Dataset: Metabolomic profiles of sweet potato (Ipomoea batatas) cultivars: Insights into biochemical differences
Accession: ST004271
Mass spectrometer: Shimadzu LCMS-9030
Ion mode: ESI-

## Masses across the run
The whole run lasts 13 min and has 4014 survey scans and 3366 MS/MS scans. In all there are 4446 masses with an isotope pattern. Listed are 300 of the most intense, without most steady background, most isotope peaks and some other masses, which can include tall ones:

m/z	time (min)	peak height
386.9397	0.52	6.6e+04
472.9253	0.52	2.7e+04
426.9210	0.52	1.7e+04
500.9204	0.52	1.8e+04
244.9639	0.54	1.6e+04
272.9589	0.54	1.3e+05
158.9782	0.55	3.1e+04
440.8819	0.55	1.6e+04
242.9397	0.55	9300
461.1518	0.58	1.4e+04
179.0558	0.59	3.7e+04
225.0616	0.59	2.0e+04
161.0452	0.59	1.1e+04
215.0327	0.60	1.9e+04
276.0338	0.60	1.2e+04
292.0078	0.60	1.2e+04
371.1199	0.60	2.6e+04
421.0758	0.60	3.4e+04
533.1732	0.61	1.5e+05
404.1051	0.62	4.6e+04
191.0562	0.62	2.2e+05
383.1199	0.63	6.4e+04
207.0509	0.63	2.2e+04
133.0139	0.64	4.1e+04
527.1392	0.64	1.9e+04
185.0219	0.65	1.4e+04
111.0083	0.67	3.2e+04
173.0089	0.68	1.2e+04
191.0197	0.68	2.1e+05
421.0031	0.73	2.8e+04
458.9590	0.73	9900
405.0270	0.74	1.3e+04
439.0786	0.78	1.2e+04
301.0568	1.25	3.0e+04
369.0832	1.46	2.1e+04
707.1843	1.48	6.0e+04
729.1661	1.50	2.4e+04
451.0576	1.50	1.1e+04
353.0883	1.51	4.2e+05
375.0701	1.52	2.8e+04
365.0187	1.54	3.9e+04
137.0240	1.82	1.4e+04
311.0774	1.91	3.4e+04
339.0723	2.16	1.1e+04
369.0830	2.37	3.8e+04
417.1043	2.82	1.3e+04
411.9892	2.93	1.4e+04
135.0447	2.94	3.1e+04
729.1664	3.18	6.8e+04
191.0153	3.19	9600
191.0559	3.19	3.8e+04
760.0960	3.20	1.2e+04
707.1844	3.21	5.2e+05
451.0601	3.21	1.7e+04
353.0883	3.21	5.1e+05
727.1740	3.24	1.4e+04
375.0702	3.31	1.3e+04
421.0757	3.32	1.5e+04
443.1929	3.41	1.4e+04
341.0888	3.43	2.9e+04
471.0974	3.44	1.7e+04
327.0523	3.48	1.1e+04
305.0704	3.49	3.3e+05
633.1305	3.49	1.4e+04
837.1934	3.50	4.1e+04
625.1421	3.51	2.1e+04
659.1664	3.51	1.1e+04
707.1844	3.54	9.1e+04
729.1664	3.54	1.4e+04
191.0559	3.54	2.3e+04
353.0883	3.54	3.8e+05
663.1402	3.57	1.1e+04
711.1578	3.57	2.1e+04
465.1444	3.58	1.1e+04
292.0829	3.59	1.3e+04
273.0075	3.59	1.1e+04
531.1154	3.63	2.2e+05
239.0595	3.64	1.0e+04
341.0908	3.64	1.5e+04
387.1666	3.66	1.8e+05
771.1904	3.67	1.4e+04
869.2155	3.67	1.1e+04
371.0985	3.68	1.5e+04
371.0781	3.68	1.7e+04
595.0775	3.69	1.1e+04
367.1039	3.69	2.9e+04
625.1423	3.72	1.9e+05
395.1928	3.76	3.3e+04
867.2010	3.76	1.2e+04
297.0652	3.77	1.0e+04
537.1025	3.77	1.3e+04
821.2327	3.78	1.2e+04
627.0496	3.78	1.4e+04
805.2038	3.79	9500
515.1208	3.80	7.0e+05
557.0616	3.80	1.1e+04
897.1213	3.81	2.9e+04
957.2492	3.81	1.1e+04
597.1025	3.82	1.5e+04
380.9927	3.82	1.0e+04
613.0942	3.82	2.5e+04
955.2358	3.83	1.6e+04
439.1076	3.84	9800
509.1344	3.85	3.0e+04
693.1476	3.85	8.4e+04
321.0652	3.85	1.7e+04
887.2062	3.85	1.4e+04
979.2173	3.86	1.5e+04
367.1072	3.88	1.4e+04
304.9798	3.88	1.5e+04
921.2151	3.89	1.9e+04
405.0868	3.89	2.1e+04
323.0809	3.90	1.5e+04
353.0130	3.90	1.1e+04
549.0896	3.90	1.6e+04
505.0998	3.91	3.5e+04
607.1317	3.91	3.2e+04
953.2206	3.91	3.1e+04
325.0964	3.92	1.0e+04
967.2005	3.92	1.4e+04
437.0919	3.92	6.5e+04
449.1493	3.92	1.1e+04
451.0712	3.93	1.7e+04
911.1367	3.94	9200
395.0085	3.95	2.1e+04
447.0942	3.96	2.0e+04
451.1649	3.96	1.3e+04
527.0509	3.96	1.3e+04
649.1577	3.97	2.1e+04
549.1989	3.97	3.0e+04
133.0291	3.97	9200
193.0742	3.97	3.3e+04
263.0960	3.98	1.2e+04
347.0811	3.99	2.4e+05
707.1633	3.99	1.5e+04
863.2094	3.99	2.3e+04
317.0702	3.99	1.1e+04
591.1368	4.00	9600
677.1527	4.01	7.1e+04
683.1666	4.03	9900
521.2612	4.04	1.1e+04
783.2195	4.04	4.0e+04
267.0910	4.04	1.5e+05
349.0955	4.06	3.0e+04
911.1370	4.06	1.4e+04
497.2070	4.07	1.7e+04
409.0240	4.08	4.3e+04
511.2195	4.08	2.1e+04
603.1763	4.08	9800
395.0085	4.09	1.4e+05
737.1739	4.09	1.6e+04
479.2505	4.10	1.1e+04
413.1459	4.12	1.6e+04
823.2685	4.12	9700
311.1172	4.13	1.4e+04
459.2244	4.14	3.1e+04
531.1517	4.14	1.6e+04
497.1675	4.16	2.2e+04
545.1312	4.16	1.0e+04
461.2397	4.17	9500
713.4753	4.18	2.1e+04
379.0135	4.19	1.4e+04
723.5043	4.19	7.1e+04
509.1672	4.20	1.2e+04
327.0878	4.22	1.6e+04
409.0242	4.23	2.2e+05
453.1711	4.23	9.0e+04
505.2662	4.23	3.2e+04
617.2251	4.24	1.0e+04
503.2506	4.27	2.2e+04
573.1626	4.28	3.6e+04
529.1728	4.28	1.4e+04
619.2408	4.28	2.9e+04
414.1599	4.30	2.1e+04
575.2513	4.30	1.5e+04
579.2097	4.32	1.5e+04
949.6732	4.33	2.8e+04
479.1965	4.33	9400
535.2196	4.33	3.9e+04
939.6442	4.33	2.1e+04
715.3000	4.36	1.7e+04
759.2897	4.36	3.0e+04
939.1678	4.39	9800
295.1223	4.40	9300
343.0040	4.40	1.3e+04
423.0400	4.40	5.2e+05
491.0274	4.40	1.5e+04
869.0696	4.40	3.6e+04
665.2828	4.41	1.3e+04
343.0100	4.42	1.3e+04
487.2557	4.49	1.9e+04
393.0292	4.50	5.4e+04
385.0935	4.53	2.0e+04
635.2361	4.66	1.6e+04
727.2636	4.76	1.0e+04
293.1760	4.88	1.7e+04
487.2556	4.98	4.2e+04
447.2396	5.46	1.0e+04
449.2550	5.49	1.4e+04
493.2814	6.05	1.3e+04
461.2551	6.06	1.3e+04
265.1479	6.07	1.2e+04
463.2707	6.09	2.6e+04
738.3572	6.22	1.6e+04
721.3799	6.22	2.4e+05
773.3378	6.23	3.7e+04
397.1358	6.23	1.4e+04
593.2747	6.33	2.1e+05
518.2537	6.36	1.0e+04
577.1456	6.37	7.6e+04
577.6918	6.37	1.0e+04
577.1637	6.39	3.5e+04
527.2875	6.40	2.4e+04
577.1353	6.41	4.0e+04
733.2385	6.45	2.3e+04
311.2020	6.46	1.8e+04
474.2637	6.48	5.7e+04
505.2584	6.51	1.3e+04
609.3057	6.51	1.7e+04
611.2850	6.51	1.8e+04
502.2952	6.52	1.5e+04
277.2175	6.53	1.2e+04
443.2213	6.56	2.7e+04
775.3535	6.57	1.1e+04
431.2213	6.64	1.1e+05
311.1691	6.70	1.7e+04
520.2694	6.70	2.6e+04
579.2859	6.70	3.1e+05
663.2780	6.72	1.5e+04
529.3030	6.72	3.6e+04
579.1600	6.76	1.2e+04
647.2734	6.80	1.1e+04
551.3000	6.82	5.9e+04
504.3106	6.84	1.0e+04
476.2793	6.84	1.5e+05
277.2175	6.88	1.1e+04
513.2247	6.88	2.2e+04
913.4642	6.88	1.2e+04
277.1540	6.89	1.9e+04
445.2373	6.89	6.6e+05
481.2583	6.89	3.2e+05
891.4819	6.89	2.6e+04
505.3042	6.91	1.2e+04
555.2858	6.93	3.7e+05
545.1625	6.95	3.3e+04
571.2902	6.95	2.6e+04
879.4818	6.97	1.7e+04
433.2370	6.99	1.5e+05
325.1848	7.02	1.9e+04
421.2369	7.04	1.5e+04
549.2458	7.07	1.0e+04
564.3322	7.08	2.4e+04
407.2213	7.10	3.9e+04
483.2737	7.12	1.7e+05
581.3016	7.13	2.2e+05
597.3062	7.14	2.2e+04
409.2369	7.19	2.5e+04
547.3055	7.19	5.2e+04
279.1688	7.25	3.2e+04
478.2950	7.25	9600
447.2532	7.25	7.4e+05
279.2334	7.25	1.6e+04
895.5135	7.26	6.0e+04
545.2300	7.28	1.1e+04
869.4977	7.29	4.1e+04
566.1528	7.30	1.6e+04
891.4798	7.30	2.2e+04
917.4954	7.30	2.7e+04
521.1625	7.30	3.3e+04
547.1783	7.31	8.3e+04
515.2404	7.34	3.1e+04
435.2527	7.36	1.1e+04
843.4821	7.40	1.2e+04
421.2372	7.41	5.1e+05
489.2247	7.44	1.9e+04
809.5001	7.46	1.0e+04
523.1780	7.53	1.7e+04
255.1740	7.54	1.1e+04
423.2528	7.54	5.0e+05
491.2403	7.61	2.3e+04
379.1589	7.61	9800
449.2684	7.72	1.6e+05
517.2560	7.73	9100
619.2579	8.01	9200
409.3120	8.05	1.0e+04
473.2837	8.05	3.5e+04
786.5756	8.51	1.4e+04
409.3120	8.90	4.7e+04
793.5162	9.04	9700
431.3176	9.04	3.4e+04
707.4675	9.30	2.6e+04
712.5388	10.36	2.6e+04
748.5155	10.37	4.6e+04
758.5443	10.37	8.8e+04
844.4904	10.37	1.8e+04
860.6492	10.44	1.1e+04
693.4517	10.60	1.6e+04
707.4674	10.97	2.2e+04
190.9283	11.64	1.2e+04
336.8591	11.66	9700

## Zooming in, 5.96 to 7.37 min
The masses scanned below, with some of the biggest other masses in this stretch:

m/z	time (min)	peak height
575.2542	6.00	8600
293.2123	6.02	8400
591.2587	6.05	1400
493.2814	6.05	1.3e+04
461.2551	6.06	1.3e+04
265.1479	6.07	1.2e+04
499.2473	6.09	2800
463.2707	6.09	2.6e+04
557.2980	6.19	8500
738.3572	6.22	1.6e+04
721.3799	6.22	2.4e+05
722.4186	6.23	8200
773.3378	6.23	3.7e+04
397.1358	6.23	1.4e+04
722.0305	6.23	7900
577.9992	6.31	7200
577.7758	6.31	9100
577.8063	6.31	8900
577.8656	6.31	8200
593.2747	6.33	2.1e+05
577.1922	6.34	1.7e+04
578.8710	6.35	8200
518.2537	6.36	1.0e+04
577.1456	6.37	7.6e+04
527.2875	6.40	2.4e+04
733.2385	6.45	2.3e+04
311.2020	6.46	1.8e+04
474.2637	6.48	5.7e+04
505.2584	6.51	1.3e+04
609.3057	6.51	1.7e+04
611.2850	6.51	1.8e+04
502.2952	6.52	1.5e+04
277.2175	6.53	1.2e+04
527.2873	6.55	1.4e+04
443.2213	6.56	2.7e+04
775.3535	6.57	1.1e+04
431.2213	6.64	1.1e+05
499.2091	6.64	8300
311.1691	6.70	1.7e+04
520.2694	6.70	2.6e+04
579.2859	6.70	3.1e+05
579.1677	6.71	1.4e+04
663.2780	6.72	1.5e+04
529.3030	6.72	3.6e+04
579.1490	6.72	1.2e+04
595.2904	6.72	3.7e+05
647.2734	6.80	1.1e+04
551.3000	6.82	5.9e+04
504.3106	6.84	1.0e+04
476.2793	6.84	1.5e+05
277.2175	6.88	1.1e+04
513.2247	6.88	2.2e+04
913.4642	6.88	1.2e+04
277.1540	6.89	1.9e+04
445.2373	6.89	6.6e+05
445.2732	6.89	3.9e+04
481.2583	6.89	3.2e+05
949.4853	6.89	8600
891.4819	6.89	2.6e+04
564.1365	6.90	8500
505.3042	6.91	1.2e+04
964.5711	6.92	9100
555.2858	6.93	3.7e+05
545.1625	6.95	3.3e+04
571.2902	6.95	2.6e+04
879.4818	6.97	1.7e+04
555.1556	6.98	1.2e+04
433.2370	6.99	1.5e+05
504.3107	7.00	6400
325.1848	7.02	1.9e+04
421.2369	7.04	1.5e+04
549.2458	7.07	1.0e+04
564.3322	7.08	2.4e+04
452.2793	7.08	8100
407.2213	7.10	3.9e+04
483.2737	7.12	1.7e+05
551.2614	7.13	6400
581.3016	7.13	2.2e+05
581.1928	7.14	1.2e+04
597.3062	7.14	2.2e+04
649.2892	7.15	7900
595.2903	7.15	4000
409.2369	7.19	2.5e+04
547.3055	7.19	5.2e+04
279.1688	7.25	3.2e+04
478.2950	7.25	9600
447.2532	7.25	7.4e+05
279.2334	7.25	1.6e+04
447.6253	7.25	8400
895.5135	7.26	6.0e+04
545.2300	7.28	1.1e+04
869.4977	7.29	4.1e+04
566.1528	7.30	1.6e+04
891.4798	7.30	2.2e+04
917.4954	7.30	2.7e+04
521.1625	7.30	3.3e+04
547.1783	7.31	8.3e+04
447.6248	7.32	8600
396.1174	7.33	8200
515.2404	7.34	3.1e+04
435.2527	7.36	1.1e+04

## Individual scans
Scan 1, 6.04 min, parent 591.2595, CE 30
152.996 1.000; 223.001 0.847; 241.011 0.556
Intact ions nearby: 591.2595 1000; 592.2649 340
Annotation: Tentative composition C27H44O12P-.
Peak formulas, by exact mass: 152.996 C3H6O5P-; 223.001 C6H8O7P-; 241.011 C6H10O8P-

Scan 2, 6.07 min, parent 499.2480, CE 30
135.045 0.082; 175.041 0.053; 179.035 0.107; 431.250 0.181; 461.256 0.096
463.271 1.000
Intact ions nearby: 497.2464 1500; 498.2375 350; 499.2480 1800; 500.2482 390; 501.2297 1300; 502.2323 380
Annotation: Tentative composition C26H40ClO7-. This ion alone may not settle the call.
Peak formulas, by exact mass: 135.045 C8H7O2-; 179.035 C9H7O4-; 463.271 C26H39O7- (HCl lost)

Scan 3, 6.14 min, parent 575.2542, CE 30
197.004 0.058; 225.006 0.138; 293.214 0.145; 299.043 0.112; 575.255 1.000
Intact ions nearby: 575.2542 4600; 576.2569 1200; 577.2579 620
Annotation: Tentative composition C27H43O11S-. A better scan would help confirm this.
Peak formulas, by exact mass: 293.214 C15H33O3S-; 299.043 C9H15O9S-; 575.255 C27H43O11S- (precursor)

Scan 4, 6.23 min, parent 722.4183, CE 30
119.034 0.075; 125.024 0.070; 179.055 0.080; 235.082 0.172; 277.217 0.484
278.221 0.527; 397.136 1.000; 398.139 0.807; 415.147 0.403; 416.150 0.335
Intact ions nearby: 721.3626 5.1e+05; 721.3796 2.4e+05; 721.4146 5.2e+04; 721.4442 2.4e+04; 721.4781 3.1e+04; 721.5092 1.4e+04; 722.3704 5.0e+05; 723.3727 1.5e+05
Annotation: Formula: undetermined. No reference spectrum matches. The spectrum may be mixed.

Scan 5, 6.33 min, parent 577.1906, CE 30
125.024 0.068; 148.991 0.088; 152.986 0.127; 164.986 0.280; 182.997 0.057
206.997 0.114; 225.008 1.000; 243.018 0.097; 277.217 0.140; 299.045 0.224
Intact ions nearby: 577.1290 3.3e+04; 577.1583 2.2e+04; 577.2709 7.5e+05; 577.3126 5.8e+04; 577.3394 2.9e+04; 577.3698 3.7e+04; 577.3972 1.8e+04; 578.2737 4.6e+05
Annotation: Tentative formulas, best first: C24H37N2O10S2-, score 0.08. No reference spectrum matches. The spectrum may be mixed.

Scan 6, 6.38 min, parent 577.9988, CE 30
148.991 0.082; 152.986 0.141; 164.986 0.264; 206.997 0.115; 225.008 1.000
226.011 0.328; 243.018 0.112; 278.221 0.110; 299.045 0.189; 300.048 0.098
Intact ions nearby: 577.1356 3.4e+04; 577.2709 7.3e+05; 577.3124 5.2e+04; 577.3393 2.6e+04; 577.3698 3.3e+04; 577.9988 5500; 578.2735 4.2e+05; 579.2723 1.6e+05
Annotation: Likely multiply charged ion. This ion alone may not settle the call. The spectrum may be mixed.

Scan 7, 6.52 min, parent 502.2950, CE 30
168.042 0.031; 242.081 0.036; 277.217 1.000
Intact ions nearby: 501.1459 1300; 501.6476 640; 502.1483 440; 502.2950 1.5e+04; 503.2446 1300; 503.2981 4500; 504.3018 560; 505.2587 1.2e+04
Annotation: Likely formula C25H46NO7P ([M-H]-, ion C25H45NO7P-). Likely class: Glycerophospholipids.
Peak formulas, by exact mass: 277.217 C18H29O2-
Chance of each structure for C25H46NO7P [M-H]-: CCC=CCC=CCC=CCCCCCCCC(=O)OCC(O)COP(=O)(O)OCCN(C)C 43%; not listed 57%

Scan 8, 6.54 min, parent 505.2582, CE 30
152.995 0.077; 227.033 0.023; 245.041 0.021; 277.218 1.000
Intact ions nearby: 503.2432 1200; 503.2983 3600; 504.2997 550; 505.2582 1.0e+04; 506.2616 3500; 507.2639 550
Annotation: [M-H]- of LPG 18:3, C24H43O9P (rule-based lipid annotation). Double-bond position and branching are not determined.
Peak formulas, by exact mass: 277.218 C18H29O2-

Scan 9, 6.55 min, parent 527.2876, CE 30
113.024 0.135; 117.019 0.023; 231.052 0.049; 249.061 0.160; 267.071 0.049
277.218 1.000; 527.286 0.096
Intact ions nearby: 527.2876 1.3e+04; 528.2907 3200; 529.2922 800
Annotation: Composition C27H43O10-; not identified further.
Peak formulas, by exact mass: 113.024 C5H5O3-; 249.061 C9H13O8-; 267.071 C9H15O9-; 277.218 C18H29O2-; 527.286 C27H43O10- (precursor)

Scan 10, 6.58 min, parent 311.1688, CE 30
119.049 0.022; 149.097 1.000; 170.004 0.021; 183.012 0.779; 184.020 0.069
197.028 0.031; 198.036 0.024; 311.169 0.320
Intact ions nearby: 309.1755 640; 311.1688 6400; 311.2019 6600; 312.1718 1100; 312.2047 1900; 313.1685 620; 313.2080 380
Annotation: Tentative composition C17H27O3S-. The spectrum may be mixed.
Peak formulas, by exact mass: 149.097 C10H13O-; 183.012 C8H7O3S-; 311.169 C17H27O3S- (precursor)

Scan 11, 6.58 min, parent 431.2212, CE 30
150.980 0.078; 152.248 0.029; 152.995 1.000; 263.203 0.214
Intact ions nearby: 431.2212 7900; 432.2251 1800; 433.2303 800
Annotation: Likely formula C21H37O7P ([M-H]-, ion C21H36O7P-). Likely class: Glycerophospholipids.
Peak formulas, by exact mass: 150.980 C3H4O5P-; 152.995 C3H6O5P-

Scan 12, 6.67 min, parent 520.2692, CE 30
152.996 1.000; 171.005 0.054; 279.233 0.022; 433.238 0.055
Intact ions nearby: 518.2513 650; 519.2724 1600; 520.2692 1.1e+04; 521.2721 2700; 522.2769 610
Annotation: Composition C24H43NO9P-; not identified further.
Peak formulas, by exact mass: 152.996 C3H6O5P-; 171.005 C3H8O6P-

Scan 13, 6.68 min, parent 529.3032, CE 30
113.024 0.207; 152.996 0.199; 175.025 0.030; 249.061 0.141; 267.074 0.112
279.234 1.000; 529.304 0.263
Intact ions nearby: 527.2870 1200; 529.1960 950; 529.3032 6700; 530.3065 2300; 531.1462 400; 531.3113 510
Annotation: Likely formula C27H46O10 ([M-H]-, ion C27H45O10-).
Peak formulas, by exact mass: 113.024 C5H5O3-; 249.061 C9H13O8-; 279.234 C18H31O2-; 529.304 C27H45O10- (precursor)
Chance of each structure for C27H46O10 [M-H]-: CCCCCC=CCC=CCCCCCCCC(=O)OCC(O)COC1OC(C(=O)O)C(O)C(O)C1O 16%; not listed 84%

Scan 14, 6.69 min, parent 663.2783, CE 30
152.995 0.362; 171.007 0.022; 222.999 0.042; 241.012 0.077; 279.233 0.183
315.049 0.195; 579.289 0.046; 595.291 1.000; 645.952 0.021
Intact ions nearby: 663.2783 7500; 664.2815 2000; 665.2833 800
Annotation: Likely the lipid LPI 18:2 (C27H49O12P, [M-H+HCOONa]-). This ion alone may not settle the call.
Peak formulas, by exact mass: 222.999 C4H9NaO7P-; 279.233 C18H31O2-; 579.289 C25H49NaO11P- (C3O3 lost); 595.291 C27H48O12P- (CHNaO2 lost)

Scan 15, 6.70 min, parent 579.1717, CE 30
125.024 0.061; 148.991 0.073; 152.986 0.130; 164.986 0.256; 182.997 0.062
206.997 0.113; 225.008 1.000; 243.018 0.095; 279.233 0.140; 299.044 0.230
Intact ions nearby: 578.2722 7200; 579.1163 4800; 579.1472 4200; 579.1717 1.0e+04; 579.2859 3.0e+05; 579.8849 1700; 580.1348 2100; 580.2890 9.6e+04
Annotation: Tentative formulas, best first: C31H31O9S-, score 0.23. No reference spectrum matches. The spectrum may be mixed.

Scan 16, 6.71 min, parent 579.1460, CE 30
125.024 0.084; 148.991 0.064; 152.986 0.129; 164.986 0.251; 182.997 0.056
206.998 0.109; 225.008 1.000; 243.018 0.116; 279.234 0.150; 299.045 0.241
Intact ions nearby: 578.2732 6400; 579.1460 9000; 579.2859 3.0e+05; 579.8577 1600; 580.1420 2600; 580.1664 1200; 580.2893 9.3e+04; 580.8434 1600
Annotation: Tentative formulas, best first: C21H31N4O11S2-, score 0.10. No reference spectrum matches. The spectrum may be mixed.

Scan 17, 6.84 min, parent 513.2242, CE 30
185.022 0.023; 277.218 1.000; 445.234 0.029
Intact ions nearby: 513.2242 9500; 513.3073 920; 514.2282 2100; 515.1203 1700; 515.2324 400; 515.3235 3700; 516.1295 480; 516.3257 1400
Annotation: Likely formula C22H39O7P ([M-H+HCOONa]-, ion C23H39NaO9P-). This ion alone may not settle the call.
Peak formulas, by exact mass: 277.218 C18H29O2-

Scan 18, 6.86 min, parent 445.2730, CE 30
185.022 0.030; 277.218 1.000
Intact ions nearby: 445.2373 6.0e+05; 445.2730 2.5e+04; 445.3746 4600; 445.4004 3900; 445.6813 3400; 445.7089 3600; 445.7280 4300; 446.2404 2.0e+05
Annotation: Tentative formulas, best first: C23H42O6P-, score 0.86. If right, neutral C23H43O6P, [M-H]-. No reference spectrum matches. The spectrum may be mixed.

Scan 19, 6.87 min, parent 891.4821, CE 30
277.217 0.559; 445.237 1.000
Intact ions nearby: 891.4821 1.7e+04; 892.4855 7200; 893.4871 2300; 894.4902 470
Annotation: Elutes with scan 17, and together they fit one molecule, C22H39O7P, as [M-H+HCOONa]- there and [2M-H]- here. The ion is then C44H77O14P2-.
Peak formulas, by exact mass: 277.217 C18H29O2-

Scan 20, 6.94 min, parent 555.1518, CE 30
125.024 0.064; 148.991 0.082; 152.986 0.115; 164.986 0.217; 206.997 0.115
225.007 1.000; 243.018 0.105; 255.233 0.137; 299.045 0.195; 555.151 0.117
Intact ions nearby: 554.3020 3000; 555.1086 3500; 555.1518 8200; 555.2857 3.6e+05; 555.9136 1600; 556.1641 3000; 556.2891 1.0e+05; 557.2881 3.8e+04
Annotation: By mass alone: 125.024 C6H5O3-. Tentative formulas, best first: C20H33N2O12P2-, score 0.09. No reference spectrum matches. The spectrum may be mixed.

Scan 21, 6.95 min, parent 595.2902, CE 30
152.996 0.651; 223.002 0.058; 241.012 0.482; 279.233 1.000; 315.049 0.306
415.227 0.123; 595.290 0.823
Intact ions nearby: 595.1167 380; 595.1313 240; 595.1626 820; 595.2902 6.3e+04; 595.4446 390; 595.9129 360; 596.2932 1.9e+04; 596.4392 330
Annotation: This mass peaks at the same time as that of scan 14, and together they fit one molecule, C27H49O12P, as [M-H+HCOONa]- there and [M-H]- here. lysophosphatidylinositol; LPI 18:2; C27H49O12P; [M-H]-. The chain is known only by its carbons and double bonds.
Peak formulas, by exact mass: 152.996 C3H6O5P-; 223.002 C6H8O7P-; 241.012 C6H10O8P-; 279.233 C18H31O2-; 315.049 C9H16O10P-; 415.227 C21H36O6P-; 595.290 C27H48O12P- (precursor)

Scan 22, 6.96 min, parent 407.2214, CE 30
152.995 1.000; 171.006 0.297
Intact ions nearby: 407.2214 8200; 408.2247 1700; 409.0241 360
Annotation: Likely the lipid LPA 16:1 (C19H37O7P, [M-H]-).
Peak formulas, by exact mass: 152.995 C3H6O5P-; 171.006 C3H8O6P-

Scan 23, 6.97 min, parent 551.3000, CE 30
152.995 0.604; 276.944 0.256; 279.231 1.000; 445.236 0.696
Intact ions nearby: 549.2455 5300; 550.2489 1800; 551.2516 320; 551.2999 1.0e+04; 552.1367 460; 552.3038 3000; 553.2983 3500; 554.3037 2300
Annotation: Tentative composition C26H48O10P-. This ion alone may not settle the call.
Peak formulas, by exact mass: 152.995 C3H6O5P-; 445.236 C22H38O7P-

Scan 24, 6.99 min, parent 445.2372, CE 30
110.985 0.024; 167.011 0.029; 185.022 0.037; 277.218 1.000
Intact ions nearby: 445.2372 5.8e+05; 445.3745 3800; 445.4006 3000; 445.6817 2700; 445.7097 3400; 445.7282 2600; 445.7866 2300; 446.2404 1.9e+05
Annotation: Comes out with scan 17, and together they fit one molecule, C22H39O7P, as [M-H+HCOONa]- there and [M-H]- here. So this ion is probably C22H38O7P-.
Peak formulas, by exact mass: 277.218 C18H29O2-
Chance of each structure for C22H39O7P [M-H]-: CCC=CCC=CCC=CCCCCCCCC(=O)OCC(O)COP(=O)(O)OC (in silico) 13%; CCC=CCC=CCC=CCCCCCCCC(=O)OC(CO)COP(=O)(O)OC (in silico) 4%; not listed 83%

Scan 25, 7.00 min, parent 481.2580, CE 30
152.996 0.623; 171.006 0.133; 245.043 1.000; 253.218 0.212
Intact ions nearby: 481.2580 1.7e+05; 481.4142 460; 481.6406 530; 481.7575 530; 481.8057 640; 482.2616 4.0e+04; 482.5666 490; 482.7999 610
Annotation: Fragments are those of a lysophosphatidylglycerol. Mass fits LPG 16:1, C22H43O9P, as [M-H]-.
Peak formulas, by exact mass: 152.996 C3H6O5P-; 171.006 C3H8O6P-; 245.043 C6H14O8P-; 253.218 C16H29O2-

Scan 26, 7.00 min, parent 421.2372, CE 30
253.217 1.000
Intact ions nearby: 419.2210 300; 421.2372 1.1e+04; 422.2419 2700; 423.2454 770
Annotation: Likely formula C20H39O7P ([M-H]-, ion C20H38O7P-). A better scan would help confirm this.
Peak formulas, by exact mass: 253.217 C16H29O2-
Chance of each structure for C20H39O7P [M-H]-: CCCCCCC=CCCCCCCCC(=O)OCC(O)COP(=O)(O)OC (in silico) 16%; CCCCCCC=CCCCCCCCC(=O)OC(CO)COP(=O)(O)OC (in silico) 3%; not listed 81%

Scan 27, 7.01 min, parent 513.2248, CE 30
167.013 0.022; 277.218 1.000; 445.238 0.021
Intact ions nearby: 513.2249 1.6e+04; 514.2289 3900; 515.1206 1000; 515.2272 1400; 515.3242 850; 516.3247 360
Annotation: Likely formula C22H39O7P ([M-H+HCOONa]-, ion C23H39NaO9P-). This ion alone may not settle the call.
Peak formulas, by exact mass: 277.218 C18H29O2-

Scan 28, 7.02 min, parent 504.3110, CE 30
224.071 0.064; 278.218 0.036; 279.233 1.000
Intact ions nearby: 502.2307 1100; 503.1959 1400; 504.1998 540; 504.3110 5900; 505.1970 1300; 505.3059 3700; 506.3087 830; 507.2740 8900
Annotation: Tentative composition C25H47NO7P-.
Peak formulas, by exact mass: 224.071 C14H10NO2-; 279.233 C18H31O2-
Chance of each structure for C25H48NO7P [M-H]-: CCCCCC=CCC=CCCCCCCCC(=O)OC(CO)COP(=O)(O)OCCN(C)C 13%; not listed 87%

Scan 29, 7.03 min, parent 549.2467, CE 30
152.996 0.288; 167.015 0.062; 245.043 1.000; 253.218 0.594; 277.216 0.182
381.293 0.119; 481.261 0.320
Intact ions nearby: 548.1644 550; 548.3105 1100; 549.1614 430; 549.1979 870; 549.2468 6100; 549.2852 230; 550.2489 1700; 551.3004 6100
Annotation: Likely the lipid LPG 16:1 (C22H43O9P, [M-H+HCOONa]-). This ion alone may not settle the call.
Peak formulas, by exact mass: 277.216 C18H29O2-

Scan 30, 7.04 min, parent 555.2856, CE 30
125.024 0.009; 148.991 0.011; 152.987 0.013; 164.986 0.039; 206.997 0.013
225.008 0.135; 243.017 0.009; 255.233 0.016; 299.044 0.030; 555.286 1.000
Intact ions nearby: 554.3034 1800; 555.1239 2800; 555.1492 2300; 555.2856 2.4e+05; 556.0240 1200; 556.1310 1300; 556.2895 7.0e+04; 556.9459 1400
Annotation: Composition C25H47O11S-; not identified further.
Peak formulas, by exact mass: 125.024 C6H5O3-; 148.991 C4H5O4S-; 152.987 C3H5O5S-; 164.986 C4H5O5S-; 206.997 C6H7O6S-; 225.008 C6H9O7S-; 243.017 C6H11O8S-; 255.233 C16H31O2-; 299.044 C9H15O9S-; 555.286 C25H47O11S- (precursor)

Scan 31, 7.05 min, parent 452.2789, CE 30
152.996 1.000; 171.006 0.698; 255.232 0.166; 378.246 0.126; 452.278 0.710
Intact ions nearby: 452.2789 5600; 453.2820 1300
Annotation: Composition C21H43NO7P-; not identified further.
Peak formulas, by exact mass: 152.996 C3H6O5P-; 171.006 C3H8O6P-; 255.232 C16H31O2-; 452.278 C21H43NO7P- (precursor)

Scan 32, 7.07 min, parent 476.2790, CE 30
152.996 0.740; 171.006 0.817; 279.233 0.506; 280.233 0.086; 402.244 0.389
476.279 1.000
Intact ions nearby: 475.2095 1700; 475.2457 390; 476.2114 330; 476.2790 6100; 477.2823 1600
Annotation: Composition C23H43NO7P-; not identified further.
Peak formulas, by exact mass: 152.996 C3H6O5P-; 171.006 C3H8O6P-; 279.233 C18H31O2-; 476.279 C23H43NO7P- (precursor)

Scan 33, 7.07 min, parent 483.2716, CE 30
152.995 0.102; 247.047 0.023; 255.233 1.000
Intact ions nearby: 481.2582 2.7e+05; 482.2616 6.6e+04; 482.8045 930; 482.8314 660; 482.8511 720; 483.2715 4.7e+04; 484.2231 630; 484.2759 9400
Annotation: Level 3: LPG 16:0 | C22H45O9P | [M-H]-. The spectrum gives chain length, not branching or attachment site.
Peak formulas, by exact mass: 152.995 C3H6O5P-; 255.233 C16H31O2-

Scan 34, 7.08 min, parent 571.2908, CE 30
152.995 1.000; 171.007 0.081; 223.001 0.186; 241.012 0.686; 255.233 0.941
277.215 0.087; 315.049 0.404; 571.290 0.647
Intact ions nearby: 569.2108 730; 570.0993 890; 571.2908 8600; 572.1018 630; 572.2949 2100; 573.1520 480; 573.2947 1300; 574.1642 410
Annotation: [M-H]- of LPI 16:0, C25H49O12P (rule-based lipid annotation).
Peak formulas, by exact mass: 152.995 C3H6O5P-; 223.001 C6H8O7P-; 241.012 C6H10O8P-; 255.233 C16H31O2-; 315.049 C9H16O10P-; 571.290 C25H48O12P- (precursor)

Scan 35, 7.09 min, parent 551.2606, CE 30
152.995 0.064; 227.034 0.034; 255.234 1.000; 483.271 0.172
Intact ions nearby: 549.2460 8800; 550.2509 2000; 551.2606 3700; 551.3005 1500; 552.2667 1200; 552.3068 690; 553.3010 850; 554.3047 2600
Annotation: Comes out with scan 33, and the two masses fit one molecule, C22H45O9P, as [M-H]- there and [M-H+HCOONa]- here. Likely the lipid LPG 16:0 (C22H45O9P, [M-H+HCOONa]-). This ion alone may not settle the call.
Peak formulas, by exact mass: 255.234 C16H31O2-

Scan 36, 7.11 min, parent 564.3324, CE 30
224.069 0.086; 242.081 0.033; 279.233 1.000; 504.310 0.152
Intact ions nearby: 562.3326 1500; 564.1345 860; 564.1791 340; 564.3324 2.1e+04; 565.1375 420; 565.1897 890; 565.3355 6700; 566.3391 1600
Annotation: Lipid: LPC 18:2 (C26H50NO7P, [M+HCOO]-). The chain is known only by its carbons and double bonds.
Peak formulas, by exact mass: 224.069 C7H15NO5P-; 279.233 C18H31O2-; 504.310 C25H47NO7P- (C2H4O2 lost)

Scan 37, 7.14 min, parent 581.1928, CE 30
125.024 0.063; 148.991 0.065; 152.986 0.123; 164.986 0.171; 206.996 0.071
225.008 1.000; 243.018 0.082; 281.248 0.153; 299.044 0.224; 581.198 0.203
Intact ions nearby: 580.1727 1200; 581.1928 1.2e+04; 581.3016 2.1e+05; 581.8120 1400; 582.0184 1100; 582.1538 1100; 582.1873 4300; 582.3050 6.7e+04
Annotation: Tentative formulas, best first: C25H33N4O10S-, score 0.08. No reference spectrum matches. The spectrum may be mixed.

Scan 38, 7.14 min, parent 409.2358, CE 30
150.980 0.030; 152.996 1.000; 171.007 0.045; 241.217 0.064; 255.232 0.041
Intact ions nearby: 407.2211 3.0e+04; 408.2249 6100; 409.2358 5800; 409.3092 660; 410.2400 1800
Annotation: Likely the lipid LPA 16:0 (C19H39O7P, [M-H]-).
Peak formulas, by exact mass: 152.996 C3H6O5P-; 241.217 C15H29O2-; 255.232 C16H31O2-

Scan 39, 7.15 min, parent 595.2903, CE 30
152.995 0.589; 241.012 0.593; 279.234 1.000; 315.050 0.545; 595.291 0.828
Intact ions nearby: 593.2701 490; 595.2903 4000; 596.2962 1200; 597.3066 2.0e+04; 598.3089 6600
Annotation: Composition C27H48O12P-; not identified further.
Peak formulas, by exact mass: 152.995 C3H6O5P-; 241.012 C6H10O8P-; 279.234 C18H31O2-; 595.291 C27H48O12P- (precursor)

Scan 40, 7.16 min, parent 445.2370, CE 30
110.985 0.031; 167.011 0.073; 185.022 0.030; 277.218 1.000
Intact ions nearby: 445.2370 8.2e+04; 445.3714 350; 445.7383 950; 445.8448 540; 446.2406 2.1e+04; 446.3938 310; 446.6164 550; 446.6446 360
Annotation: This mass peaks at the same time as that of scan 17, and together they fit one molecule, C22H39O7P, as [M-H+HCOONa]- there and [M-H]- here. That would make the ion C22H38O7P-.
Peak formulas, by exact mass: 167.011 C4H8O5P-; 277.218 C18H29O2-
Chance of each structure for C22H39O7P [M-H]-: CCC=CCC=CCC=CCCCCCCCC(=O)OCC(O)COP(=O)(O)OC (in silico) 13%; CCC=CCC=CCC=CCCCCCCCC(=O)OC(CO)COP(=O)(O)OC (in silico) 4%; not listed 83%

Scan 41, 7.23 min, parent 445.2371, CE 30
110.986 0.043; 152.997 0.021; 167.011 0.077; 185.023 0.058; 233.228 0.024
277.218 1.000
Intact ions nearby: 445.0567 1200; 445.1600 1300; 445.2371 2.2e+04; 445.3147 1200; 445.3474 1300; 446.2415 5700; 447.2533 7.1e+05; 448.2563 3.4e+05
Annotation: This mass peaks at the same time as that of scan 17, and together they fit one molecule, C22H39O7P, as [M-H+HCOONa]- there and [M-H]- here. That would make the ion C22H38O7P-.
Peak formulas, by exact mass: 110.986 CH4O4P-; 167.011 C4H8O5P-; 277.218 C18H29O2-
Chance of each structure for C22H39O7P [M-H]-: CCC=CCC=CCC=CCCCCCCCC(=O)OCC(O)COP(=O)(O)OC (in silico) 13%; CCC=CCC=CCC=CCCCCCCCC(=O)OC(CO)COP(=O)(O)OC (in silico) 4%; not listed 83%

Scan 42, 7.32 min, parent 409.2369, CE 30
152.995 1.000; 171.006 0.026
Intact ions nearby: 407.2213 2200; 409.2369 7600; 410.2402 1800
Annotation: Likely the lipid LPA 16:0 (C19H39O7P, [M-H]-).
Peak formulas, by exact mass: 152.995 C3H6O5P-

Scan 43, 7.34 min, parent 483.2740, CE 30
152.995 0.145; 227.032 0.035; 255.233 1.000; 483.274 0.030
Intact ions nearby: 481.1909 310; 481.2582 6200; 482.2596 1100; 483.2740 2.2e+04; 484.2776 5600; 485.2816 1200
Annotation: lysophosphatidylglycerol; LPG 16:0; C22H45O9P; [M-H]-. The spectrum gives chain length, not branching or attachment site.
Peak formulas, by exact mass: 152.995 C3H6O5P-; 255.233 C16H31O2-; 483.274 C22H44O9P- (precursor)

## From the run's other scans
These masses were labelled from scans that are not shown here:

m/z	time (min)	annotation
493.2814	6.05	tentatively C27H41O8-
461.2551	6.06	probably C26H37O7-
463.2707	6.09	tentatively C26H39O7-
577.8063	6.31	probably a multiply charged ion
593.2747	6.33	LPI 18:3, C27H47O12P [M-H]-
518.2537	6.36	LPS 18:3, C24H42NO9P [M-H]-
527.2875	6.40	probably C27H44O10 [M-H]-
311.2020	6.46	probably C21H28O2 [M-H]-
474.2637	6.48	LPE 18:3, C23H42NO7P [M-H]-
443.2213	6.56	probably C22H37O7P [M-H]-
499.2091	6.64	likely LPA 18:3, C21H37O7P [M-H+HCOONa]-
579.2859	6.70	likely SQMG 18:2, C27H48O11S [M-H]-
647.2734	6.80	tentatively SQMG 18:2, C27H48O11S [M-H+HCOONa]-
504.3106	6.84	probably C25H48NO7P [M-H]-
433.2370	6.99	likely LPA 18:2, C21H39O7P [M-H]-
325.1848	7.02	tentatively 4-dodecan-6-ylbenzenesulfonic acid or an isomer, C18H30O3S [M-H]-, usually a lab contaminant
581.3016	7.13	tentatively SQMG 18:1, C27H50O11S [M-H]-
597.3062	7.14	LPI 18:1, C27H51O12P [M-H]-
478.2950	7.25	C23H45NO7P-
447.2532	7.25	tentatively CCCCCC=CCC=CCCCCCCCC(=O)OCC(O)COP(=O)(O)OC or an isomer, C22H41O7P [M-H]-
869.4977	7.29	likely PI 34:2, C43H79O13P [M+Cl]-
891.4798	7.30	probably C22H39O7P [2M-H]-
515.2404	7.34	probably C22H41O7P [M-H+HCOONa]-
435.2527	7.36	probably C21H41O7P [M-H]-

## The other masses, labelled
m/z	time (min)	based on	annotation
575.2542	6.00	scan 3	tentatively C27H43O11S-
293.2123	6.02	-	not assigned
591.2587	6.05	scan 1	tentatively C27H44O12P-
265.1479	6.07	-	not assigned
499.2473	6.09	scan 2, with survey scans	probably an isotope peak of 497.2521, and not the ion that its scan alone suggests
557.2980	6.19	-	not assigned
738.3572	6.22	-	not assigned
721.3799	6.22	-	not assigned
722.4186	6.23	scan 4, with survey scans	probably an isotope peak of 721.4147
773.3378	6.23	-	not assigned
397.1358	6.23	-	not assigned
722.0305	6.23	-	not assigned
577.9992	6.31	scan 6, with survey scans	probably an isotope peak of 577.6572
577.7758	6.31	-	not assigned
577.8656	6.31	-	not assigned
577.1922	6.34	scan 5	not assigned
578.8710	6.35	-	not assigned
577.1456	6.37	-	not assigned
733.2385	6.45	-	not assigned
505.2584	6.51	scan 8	LPG 18:3, C24H43O9P [M-H]-
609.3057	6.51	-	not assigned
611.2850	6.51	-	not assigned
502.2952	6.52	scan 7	probably C25H46NO7P [M-H]-
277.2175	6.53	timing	probably an in-source fragment of the molecule that gives 505.2584 (LPG 18:3)
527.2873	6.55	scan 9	C27H43O10-
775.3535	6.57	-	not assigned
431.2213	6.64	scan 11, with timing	probably [M-H]- of the molecule that gives 499.2091 (likely LPA 18:3)
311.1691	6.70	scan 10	tentatively C17H27O3S- (the spectrum may be mixed)
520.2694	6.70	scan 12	C24H43NO9P-
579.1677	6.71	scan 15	not assigned
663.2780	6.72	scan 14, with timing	probably [M-H+HCOONa]- of the molecule that gives 595.2904 (LPI 18:2)
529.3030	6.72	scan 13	probably C27H46O10 [M-H]-
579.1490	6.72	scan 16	not assigned
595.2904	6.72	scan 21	LPI 18:2, C27H49O12P [M-H]-
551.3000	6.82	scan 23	tentatively C26H48O10P-
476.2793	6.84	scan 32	C23H43NO7P-
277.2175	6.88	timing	probably an in-source fragment of the molecule that gives 445.2373 (C22H39O7P)
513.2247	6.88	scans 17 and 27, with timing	probably [M-H+HCOONa]- of the molecule that gives 445.2373 (C22H39O7P)
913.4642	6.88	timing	probably [2M+Na-2H]- of the molecule that gives 445.2373 (C22H39O7P)
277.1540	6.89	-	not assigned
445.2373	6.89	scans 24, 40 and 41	probably C22H39O7P [M-H]-
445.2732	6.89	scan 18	not assigned
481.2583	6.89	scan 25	LPG 16:1, C22H43O9P [M-H]-
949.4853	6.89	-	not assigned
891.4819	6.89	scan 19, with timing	probably [2M-H]- of the molecule that gives 445.2373 (C22H39O7P)
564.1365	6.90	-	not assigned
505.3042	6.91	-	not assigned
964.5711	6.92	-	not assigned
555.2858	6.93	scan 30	C25H47O11S-
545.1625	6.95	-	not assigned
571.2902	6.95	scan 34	LPI 16:0, C25H49O12P [M-H]-
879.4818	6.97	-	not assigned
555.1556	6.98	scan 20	not assigned
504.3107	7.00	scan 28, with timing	C25H47NO7P-, probably an in-source fragment of the molecule that gives 564.3322 (LPC 18:2)
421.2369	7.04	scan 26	probably C20H39O7P [M-H]-
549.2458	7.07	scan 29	likely LPG 16:1, C22H43O9P [M-H+HCOONa]-
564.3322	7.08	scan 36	LPC 18:2, C26H50NO7P [M+HCOO]-
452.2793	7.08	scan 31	C21H43NO7P-
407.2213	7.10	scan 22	likely LPA 16:1, C19H37O7P [M-H]-
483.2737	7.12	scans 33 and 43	LPG 16:0, C22H45O9P [M-H]-
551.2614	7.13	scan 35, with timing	probably [M-H+HCOONa]- of the molecule that gives 483.2737 (LPG 16:0)
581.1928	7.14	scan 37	not assigned
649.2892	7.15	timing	probably [M-H+HCOONa]- of the molecule that gives 581.3016 (tentatively SQMG 18:1)
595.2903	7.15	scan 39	C27H48O12P-
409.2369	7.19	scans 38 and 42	likely LPA 16:0, C19H39O7P [M-H]-
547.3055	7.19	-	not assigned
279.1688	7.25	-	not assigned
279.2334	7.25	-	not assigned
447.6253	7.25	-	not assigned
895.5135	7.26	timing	probably [2M-H]- of the molecule that gives 447.2532 (tentatively CCCCCC=CCC=CCCCCCCCC(=O)OCC(O)COP(=O)(O)OC or an isomer)
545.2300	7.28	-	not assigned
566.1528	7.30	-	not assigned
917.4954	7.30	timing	probably [2M+Na-2H]- of the molecule that gives 447.2532 (tentatively CCCCCC=CCC=CCCCCCCCC(=O)OCC(O)COP(=O)(O)OC or an isomer)
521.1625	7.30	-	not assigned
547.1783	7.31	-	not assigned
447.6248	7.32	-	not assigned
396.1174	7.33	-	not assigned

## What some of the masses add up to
- At 6.51 min, 2 masses probably come from one molecule, LPG 18:3 (C24H43O9P): 505.2584 [M-H]- and 277.2175 fragment.
- At 6.64 min, 2 masses probably come from one molecule, likely LPA 18:3 (C21H37O7P): 499.2091 [M-H+HCOONa]- and 431.2213 [M-H]-.
- At 6.72 min, 2 masses probably come from one molecule, LPI 18:2 (C27H49O12P): 595.2904 [M-H]- and 663.2780 [M-H+HCOONa]-.
- At 6.89 min, 5 masses probably come from one molecule, C22H39O7P: 445.2373 [M-H]-, 513.2247 [M-H+HCOONa]-, 891.4819 [2M-H]-, 913.4642 [2M+Na-2H]- and 277.2175 fragment.
- At 7.08 min, 2 masses probably come from one molecule, LPC 18:2 (C26H50NO7P): 564.3322 [M+HCOO]- and 504.3107 fragment.
- At 7.12 min, 2 masses probably come from one molecule, LPG 16:0 (C22H45O9P): 483.2737 [M-H]- and 551.2614 [M-H+HCOONa]-.
- At 7.13 min, 2 masses probably come from one molecule, tentatively SQMG 18:1 (C27H50O11S): 581.3016 [M-H]- and 649.2892 [M-H+HCOONa]-.
- At 7.25 min, 3 masses probably come from one molecule, tentatively CCCCCC=CCC=CCCCCCCCC(=O)OCC(O)COP(=O)(O)OC or an isomer (C22H41O7P): 447.2532 [M-H]-, 895.5135 [2M-H]- and 917.4954 [2M+Na-2H]-.